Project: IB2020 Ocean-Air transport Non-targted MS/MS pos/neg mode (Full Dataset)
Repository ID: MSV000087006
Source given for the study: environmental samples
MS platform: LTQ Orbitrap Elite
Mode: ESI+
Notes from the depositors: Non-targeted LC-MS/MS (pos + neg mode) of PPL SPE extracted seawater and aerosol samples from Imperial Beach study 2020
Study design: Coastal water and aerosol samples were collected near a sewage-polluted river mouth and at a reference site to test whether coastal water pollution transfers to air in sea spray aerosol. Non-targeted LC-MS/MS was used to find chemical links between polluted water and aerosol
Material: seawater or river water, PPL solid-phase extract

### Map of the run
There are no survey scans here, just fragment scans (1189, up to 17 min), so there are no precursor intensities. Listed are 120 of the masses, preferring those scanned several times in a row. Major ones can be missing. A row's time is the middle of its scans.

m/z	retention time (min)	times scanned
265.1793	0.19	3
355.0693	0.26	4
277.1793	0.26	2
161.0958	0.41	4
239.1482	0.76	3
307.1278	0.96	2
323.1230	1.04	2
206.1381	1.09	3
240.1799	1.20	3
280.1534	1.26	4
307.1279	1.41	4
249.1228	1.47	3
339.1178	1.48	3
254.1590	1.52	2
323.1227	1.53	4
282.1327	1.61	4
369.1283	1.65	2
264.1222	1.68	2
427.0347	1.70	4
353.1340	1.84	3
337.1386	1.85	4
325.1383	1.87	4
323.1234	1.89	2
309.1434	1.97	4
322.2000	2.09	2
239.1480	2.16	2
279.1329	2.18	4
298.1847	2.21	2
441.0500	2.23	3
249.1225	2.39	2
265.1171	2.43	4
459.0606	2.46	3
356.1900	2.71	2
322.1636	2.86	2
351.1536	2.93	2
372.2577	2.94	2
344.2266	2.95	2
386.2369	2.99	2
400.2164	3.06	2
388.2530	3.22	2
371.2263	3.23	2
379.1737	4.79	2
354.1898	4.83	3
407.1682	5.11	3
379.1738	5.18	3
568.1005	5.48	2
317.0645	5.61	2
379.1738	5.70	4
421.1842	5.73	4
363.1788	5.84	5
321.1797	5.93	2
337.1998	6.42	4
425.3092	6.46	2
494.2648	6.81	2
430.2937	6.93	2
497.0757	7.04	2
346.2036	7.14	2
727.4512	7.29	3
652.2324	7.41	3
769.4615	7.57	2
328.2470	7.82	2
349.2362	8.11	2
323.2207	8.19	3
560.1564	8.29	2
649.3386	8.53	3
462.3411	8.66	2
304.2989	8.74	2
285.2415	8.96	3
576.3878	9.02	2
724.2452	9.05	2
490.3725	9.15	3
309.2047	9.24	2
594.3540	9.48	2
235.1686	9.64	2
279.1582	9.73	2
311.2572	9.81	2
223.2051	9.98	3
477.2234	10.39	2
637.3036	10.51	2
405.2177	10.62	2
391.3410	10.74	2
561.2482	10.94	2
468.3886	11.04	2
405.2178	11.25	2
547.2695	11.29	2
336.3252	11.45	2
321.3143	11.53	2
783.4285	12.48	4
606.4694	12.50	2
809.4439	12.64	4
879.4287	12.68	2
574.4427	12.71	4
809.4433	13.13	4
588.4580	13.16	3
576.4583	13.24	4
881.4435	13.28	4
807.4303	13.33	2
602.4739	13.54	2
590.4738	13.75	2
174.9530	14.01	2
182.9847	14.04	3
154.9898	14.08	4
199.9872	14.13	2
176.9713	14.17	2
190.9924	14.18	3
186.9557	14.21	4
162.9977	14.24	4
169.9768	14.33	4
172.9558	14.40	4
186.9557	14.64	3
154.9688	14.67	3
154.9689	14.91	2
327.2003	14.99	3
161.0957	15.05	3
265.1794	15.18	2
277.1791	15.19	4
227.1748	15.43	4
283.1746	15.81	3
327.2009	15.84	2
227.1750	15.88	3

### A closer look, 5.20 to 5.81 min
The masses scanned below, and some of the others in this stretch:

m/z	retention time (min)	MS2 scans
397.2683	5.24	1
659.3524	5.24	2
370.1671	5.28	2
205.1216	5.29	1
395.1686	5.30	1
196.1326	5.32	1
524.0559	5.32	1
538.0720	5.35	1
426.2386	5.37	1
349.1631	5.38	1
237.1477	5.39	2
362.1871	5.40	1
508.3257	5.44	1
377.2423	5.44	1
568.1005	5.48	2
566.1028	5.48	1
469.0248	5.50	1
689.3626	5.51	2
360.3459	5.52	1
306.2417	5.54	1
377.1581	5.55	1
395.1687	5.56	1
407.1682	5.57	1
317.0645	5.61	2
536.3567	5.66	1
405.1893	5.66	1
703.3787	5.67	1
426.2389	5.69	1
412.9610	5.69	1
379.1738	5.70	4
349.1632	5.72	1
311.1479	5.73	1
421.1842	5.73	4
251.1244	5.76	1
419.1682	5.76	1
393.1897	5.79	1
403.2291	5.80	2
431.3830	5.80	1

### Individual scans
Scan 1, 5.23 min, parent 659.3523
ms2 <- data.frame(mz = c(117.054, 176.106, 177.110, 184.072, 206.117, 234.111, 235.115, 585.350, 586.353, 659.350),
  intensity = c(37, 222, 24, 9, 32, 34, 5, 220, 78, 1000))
Losses from the precursor: C2H2O3 to 585.350. Fragments with one fitting formula: 117.054 C5H9O3+. No formula scored well. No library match.

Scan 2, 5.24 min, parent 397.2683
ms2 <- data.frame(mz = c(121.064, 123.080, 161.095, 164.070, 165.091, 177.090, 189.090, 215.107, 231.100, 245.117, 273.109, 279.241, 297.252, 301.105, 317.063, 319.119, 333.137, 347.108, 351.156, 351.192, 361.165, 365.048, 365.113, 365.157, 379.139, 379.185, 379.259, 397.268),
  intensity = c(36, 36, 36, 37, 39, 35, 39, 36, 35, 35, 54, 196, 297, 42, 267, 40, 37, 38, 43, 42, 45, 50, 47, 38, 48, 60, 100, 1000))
Tentative composition C21H37N2O5+. A better scan would help confirm this.

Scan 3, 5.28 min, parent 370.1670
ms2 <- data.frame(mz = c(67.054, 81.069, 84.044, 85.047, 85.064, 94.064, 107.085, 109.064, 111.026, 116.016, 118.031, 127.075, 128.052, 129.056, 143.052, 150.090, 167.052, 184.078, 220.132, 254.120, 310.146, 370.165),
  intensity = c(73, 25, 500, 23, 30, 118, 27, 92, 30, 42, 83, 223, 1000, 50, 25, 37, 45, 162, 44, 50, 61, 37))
C18H28NO5S+; most likely C18H27NO5S as [M+H]+. No structure assigned. Confidence 0.84.
Fragment ions: 370.165 C18H28NO5S+ (precursor) | 310.146 C16H24NO3S+ loss of C2H4O2 | 254.120 C13H20NO2S+ | 220.132 C13H18NO2+ | 184.078 C9H14NOS+ | 167.052 C9H11OS+ | 128.052 C6H10NS+ | 127.075 C7H11O2+ | 118.031 C4H8NOS+ | 116.016 C4H6NOS+ | 109.064 C7H9O+ | 94.064 C6H8N+ | 84.044 C4H6NO+ | 67.054 C5H7+

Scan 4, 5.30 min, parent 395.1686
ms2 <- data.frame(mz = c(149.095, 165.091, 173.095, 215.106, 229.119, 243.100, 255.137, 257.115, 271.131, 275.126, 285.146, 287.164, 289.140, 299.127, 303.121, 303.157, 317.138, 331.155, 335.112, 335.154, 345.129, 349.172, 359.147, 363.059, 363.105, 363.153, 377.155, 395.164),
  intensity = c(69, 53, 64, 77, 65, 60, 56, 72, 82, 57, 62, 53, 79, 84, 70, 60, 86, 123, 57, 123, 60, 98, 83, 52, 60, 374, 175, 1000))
Losses from the precursor: 2 H2O to 359.147, C6H12O6 to 215.106. Fragments with one fitting formula: 149.095 C10H13O+. No formula scored well. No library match.

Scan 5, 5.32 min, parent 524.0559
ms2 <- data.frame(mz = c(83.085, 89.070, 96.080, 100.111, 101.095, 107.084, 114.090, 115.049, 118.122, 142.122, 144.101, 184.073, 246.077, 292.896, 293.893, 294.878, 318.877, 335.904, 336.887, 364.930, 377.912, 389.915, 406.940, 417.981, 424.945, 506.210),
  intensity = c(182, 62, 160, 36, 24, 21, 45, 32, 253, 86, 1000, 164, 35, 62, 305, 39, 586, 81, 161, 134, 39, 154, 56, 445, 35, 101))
Fragments with one fitting formula: 144.101 C7H14NO2+, 142.122 C8H16NO+, 118.122 C6H16NO+, 96.080 C6H10N+, 89.070 C3H9N2O+, 83.085 C6H11+. No formula scored well. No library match.

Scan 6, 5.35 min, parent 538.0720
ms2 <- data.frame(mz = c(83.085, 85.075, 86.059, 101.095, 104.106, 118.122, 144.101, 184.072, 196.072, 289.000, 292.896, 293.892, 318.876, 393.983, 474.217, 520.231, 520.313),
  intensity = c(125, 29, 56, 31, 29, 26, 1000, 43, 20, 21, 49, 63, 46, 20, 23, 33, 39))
Fragments with one fitting formula: 144.101 C7H14NO2+, 86.059 C4H8NO+, 83.085 C6H11+. No formula scored well. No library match.

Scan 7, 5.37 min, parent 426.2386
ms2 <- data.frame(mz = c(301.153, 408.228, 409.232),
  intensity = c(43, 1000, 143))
C23H37ClNO4+; most likely C23H36ClNO4 as [M+H]+. No structure assigned. Confidence 0.82.
Possible structures for C23H36ClNO4 [M+H]+ (probability): CC(=CCC1CCCC2(CCCC2C(C)C=CC(O)C=C(Cl)CCO)N1)C(=O)O, p=0.45 | something else, p=0.55
Fragment ions: 408.228 C23H35ClNO3+ loss of H2O

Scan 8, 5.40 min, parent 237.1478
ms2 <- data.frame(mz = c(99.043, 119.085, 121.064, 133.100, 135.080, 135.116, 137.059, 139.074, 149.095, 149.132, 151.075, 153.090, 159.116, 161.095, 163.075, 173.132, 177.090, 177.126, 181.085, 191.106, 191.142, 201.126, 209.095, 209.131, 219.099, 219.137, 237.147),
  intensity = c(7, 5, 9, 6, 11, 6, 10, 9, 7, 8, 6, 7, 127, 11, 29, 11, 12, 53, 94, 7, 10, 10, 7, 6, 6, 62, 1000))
Composition C14H21O3+; not identified further. Confidence 1.00.
Fragment ions: 237.147 C14H21O3+ (precursor) | 219.137 C14H19O2+ loss of H2O | 201.126 C14H17O+ loss of 2 H2O | 191.142 C13H19O+ loss of CH2O2 | 191.106 C12H15O2+ loss of C2H6O | 181.085 C10H13O3+ loss of C4H8 | 177.126 C12H17O+ loss of C2H4O2 | 177.090 C11H13O2+ loss of C3H8O | 173.132 C13H17+ loss of CH2O2 + H2O | 163.075 C10H11O2+ loss of C4H10O | 161.095 C11H13O+ loss of C3H8O2 | 159.116 C12H15+ loss of C2H6O3 | 153.090 C9H13O2+ loss of C5H8O | 151.075 C9H11O2+ loss of C5H10O | 149.132 C11H17+ loss of C3H4O3 | 149.095 C10H13O+ loss of C4H8O2 | 139.074 C8H11O2+ loss of C6H10O | 137.059 C8H9O2+ | 135.116 C10H15+ | 135.080 C9H11O+ | 133.100 C10H13+ | 121.064 C8H9O+ | 119.085 C9H11+ | 99.043 C5H7O2+

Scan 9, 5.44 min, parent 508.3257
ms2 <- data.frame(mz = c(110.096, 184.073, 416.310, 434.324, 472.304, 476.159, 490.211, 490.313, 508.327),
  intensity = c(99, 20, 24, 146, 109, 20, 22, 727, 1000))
Losses from the precursor: H2O to 490.313, C2H2O3 to 434.324. Formula candidates: C28H46NO7+ 0.96. The first would be C28H45NO7 as [M+H]+. Under C28H46NO7+: peaks explained: 490.313 C28H44NO6+, 434.324 C26H44NO4+, 110.096 C7H12N+. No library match.

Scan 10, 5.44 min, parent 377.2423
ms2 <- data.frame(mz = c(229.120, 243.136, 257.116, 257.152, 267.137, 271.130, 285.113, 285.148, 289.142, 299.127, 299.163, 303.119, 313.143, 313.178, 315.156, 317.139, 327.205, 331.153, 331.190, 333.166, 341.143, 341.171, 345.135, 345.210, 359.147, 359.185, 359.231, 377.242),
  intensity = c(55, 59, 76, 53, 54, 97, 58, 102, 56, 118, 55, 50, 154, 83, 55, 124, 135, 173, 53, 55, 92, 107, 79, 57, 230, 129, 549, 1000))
Tentative composition C21H33N2O4+.

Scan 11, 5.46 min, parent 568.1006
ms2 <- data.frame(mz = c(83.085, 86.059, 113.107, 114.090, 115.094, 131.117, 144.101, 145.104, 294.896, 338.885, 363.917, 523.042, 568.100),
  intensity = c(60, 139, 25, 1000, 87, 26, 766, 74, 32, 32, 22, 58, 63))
Fragments with one fitting formula: 144.101 C7H14NO2+, 114.090 C6H12NO+, 86.059 C4H8NO+, 83.085 C6H11+. No formula scored well. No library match.

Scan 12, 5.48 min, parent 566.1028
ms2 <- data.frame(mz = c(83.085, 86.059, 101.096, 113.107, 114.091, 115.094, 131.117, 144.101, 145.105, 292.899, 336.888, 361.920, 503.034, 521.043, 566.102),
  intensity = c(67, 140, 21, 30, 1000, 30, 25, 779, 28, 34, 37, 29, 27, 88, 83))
Fragments with one fitting formula: 144.101 C7H14NO2+, 114.091 C6H12NO+, 86.059 C4H8NO+, 83.085 C6H11+. No formula scored well. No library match.

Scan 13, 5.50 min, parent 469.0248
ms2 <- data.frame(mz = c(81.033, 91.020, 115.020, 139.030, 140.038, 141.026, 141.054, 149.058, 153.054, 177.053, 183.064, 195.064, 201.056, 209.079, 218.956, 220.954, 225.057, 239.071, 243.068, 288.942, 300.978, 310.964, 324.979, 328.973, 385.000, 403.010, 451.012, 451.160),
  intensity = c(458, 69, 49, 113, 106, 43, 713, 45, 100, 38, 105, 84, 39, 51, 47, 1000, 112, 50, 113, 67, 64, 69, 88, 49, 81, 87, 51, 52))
Fragments with one fitting formula: 153.054 C8H9O3+, 141.054 C7H9O3+, 81.033 C5H5O+. No formula scored well. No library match.

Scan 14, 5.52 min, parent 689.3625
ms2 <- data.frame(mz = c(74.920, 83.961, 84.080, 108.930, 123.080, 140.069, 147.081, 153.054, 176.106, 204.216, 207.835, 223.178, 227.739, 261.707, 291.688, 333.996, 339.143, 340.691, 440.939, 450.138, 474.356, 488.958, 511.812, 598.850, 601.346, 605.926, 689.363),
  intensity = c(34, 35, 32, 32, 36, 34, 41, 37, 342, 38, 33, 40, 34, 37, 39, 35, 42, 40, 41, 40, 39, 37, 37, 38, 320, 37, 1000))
Fragments with one fitting formula: 153.054 C8H9O3+, 140.069 C7H10NO2+, 123.080 C8H11O+, 84.080 C5H10N+. Formula candidates: C36H53N2O11+ 0.09. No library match.

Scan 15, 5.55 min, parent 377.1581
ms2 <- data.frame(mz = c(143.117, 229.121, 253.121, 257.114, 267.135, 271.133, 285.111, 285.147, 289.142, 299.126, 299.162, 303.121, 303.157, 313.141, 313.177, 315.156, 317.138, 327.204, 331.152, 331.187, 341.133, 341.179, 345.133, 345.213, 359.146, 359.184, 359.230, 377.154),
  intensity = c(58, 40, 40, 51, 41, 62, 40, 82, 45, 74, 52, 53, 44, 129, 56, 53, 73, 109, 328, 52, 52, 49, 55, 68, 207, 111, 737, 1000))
Losses from the precursor: H2O to 359.146, CH2O2 to 331.152, CH2O2 + H2O to 313.141. Fragments with one fitting formula: 143.117 C7H15N2O+. No formula scored well. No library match.

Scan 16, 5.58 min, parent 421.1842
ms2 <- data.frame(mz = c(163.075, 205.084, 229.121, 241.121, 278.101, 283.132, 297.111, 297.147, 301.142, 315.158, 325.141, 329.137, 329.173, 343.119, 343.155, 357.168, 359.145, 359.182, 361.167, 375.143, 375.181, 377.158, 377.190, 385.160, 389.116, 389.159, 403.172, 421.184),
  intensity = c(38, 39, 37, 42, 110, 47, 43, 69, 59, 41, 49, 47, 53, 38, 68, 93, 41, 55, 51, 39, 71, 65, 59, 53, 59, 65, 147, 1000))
Composition C22H29O8+; not identified further. Confidence 0.99.
Fragment ions: 421.184 C22H29O8+ (precursor) | 403.172 C22H27O7+ loss of H2O | 377.158 C20H25O7+ loss of C2H4O | 359.182 C21H27O5+ loss of CH2O3 | 357.168 C21H25O5+ loss of CH2O2 + H2O | 329.173 C20H25O4+ loss of C2H4O4 | 329.137 C19H21O5+ loss of C3H8O3 | 325.141 C20H21O4+ | 315.158 C19H23O4+ | 301.142 C18H21O4+ | 297.147 C19H21O3+ | 283.132 C18H19O3+ | 241.121 C16H17O2+ | 229.121 C15H17O2+ | 205.084 C12H13O3+ | 163.075 C10H11O2+

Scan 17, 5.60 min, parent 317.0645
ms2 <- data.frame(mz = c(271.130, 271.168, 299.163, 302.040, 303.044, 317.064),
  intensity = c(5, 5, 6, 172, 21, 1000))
Composition C16H13O7+; not identified further. Confidence 1.00.
Fragment ions: 317.064 C16H13O7+ (precursor) | 302.040 C15H10O7+•

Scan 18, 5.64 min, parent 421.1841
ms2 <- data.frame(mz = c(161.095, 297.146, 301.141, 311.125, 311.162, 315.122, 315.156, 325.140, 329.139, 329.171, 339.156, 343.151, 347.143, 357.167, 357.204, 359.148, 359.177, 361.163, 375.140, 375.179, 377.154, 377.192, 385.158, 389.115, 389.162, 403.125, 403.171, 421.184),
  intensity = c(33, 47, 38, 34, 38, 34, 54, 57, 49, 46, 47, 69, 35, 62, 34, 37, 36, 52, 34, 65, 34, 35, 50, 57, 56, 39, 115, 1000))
C22H29O8+; most likely C22H28O8 as [M+H]+. No structure assigned. Confidence 0.92.
Fragment ions: 421.184 C22H29O8+ (precursor) | 403.171 C22H27O7+ loss of H2O | 357.167 C21H25O5+ loss of CH2O2 + H2O | 343.151 C20H23O5+ loss of C2H6O3 | 339.156 C21H23O4+ | 325.140 C20H21O4+ | 315.156 C19H23O4+ | 311.162 C20H23O3+ | 311.125 C19H19O4+ | 301.141 C18H21O4+ | 297.146 C19H21O3+ | 161.095 C11H13O+

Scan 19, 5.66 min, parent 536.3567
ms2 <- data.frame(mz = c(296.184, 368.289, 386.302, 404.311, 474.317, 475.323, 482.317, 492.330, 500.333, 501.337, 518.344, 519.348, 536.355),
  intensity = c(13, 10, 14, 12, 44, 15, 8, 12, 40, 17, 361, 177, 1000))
Tentative composition C30H50NO7+. Confidence 0.83.
Fragment ions: 536.355 C30H50NO7+ (precursor) | 518.344 C30H48NO6+ loss of H2O | 500.333 C30H46NO5+ loss of 2 H2O | 474.317 C28H44NO5+ loss of C2H6O2

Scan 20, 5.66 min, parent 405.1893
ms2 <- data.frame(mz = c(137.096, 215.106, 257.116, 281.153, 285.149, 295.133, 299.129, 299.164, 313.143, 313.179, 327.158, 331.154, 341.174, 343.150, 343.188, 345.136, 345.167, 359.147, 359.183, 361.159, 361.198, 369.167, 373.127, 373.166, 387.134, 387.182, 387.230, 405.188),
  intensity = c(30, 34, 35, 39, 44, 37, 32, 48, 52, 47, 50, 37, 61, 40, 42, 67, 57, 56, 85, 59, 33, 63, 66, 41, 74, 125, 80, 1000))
Composition C22H29O7+; not identified further.

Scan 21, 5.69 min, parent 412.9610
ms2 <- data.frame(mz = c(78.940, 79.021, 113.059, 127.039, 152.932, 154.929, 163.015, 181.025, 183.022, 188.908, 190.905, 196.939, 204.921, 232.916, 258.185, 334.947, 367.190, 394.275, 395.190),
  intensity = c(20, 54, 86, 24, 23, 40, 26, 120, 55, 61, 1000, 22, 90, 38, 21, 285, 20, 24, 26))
Likely inorganic or metal-containing ion. Confidence 0.80.

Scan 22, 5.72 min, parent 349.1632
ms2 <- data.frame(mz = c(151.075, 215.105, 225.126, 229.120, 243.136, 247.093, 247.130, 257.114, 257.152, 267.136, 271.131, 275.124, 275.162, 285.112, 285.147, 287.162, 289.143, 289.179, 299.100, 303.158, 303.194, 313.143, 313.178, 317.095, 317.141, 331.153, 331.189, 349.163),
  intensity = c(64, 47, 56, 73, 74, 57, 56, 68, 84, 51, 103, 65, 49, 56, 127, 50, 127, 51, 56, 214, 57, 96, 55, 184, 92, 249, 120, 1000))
Composition C19H25O6+; not identified further. A better scan would help confirm this.

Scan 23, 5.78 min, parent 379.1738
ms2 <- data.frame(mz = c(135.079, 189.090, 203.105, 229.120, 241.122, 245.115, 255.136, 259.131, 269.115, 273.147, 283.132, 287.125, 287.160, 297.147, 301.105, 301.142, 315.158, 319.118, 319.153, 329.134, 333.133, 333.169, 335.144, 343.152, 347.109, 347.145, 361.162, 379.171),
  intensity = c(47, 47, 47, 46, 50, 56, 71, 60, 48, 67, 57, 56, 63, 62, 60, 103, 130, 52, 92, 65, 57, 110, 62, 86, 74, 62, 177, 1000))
C20H27O7+; most likely C20H26O7 as [M+H]+. No structure assigned. Confidence 0.96.
Fragment ions: 379.171 C20H27O7+ (precursor) | 361.162 C20H25O6+ loss of H2O | 343.152 C20H23O5+ loss of 2 H2O | 315.158 C19H23O4+ loss of CH2O2 + H2O | 301.142 C18H21O4+ loss of C2H6O3 | 301.105 C17H17O5+ | 297.147 C19H21O3+ | 287.125 C17H19O4+ loss of C3H8O3 | 273.147 C17H21O3+ | 269.115 C17H17O3+ | 259.131 C16H19O3+ | 255.136 C17H19O2+ | 245.115 C15H17O3+ | 203.105 C13H15O2+ | 189.090 C12H13O2+ | 135.079 C9H11O+

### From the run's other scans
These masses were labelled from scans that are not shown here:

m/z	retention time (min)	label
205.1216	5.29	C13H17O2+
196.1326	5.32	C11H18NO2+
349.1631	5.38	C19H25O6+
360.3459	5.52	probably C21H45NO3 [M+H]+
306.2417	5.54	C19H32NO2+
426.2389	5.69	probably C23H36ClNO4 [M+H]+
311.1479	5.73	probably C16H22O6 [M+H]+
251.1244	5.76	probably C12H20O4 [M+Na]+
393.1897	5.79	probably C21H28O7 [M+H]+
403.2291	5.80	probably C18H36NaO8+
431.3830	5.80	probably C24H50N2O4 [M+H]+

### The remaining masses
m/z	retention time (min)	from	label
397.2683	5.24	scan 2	tentatively C21H37N2O5+
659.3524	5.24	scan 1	not assigned
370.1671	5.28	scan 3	probably C18H27NO5S [M+H]+
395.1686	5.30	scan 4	not assigned
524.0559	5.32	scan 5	not assigned
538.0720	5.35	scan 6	not assigned
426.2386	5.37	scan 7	probably C23H36ClNO4 [M+H]+
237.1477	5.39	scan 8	C14H21O3+
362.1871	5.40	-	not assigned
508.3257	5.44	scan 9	not assigned
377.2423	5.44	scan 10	tentatively C21H33N2O4+
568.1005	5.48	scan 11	not assigned
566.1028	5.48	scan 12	not assigned
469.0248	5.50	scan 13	not assigned
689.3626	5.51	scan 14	not assigned
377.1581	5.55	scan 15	not assigned
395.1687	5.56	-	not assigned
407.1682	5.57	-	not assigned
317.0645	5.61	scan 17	C16H13O7+
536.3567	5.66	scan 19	tentatively C30H50NO7+
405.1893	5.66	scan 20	probably C22H29O7+
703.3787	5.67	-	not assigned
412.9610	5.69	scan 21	probably an inorganic or metal-containing ion
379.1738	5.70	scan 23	probably C20H26O7 [M+H]+
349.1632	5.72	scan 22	probably C19H25O6+
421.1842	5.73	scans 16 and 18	probably C22H28O8 [M+H]+
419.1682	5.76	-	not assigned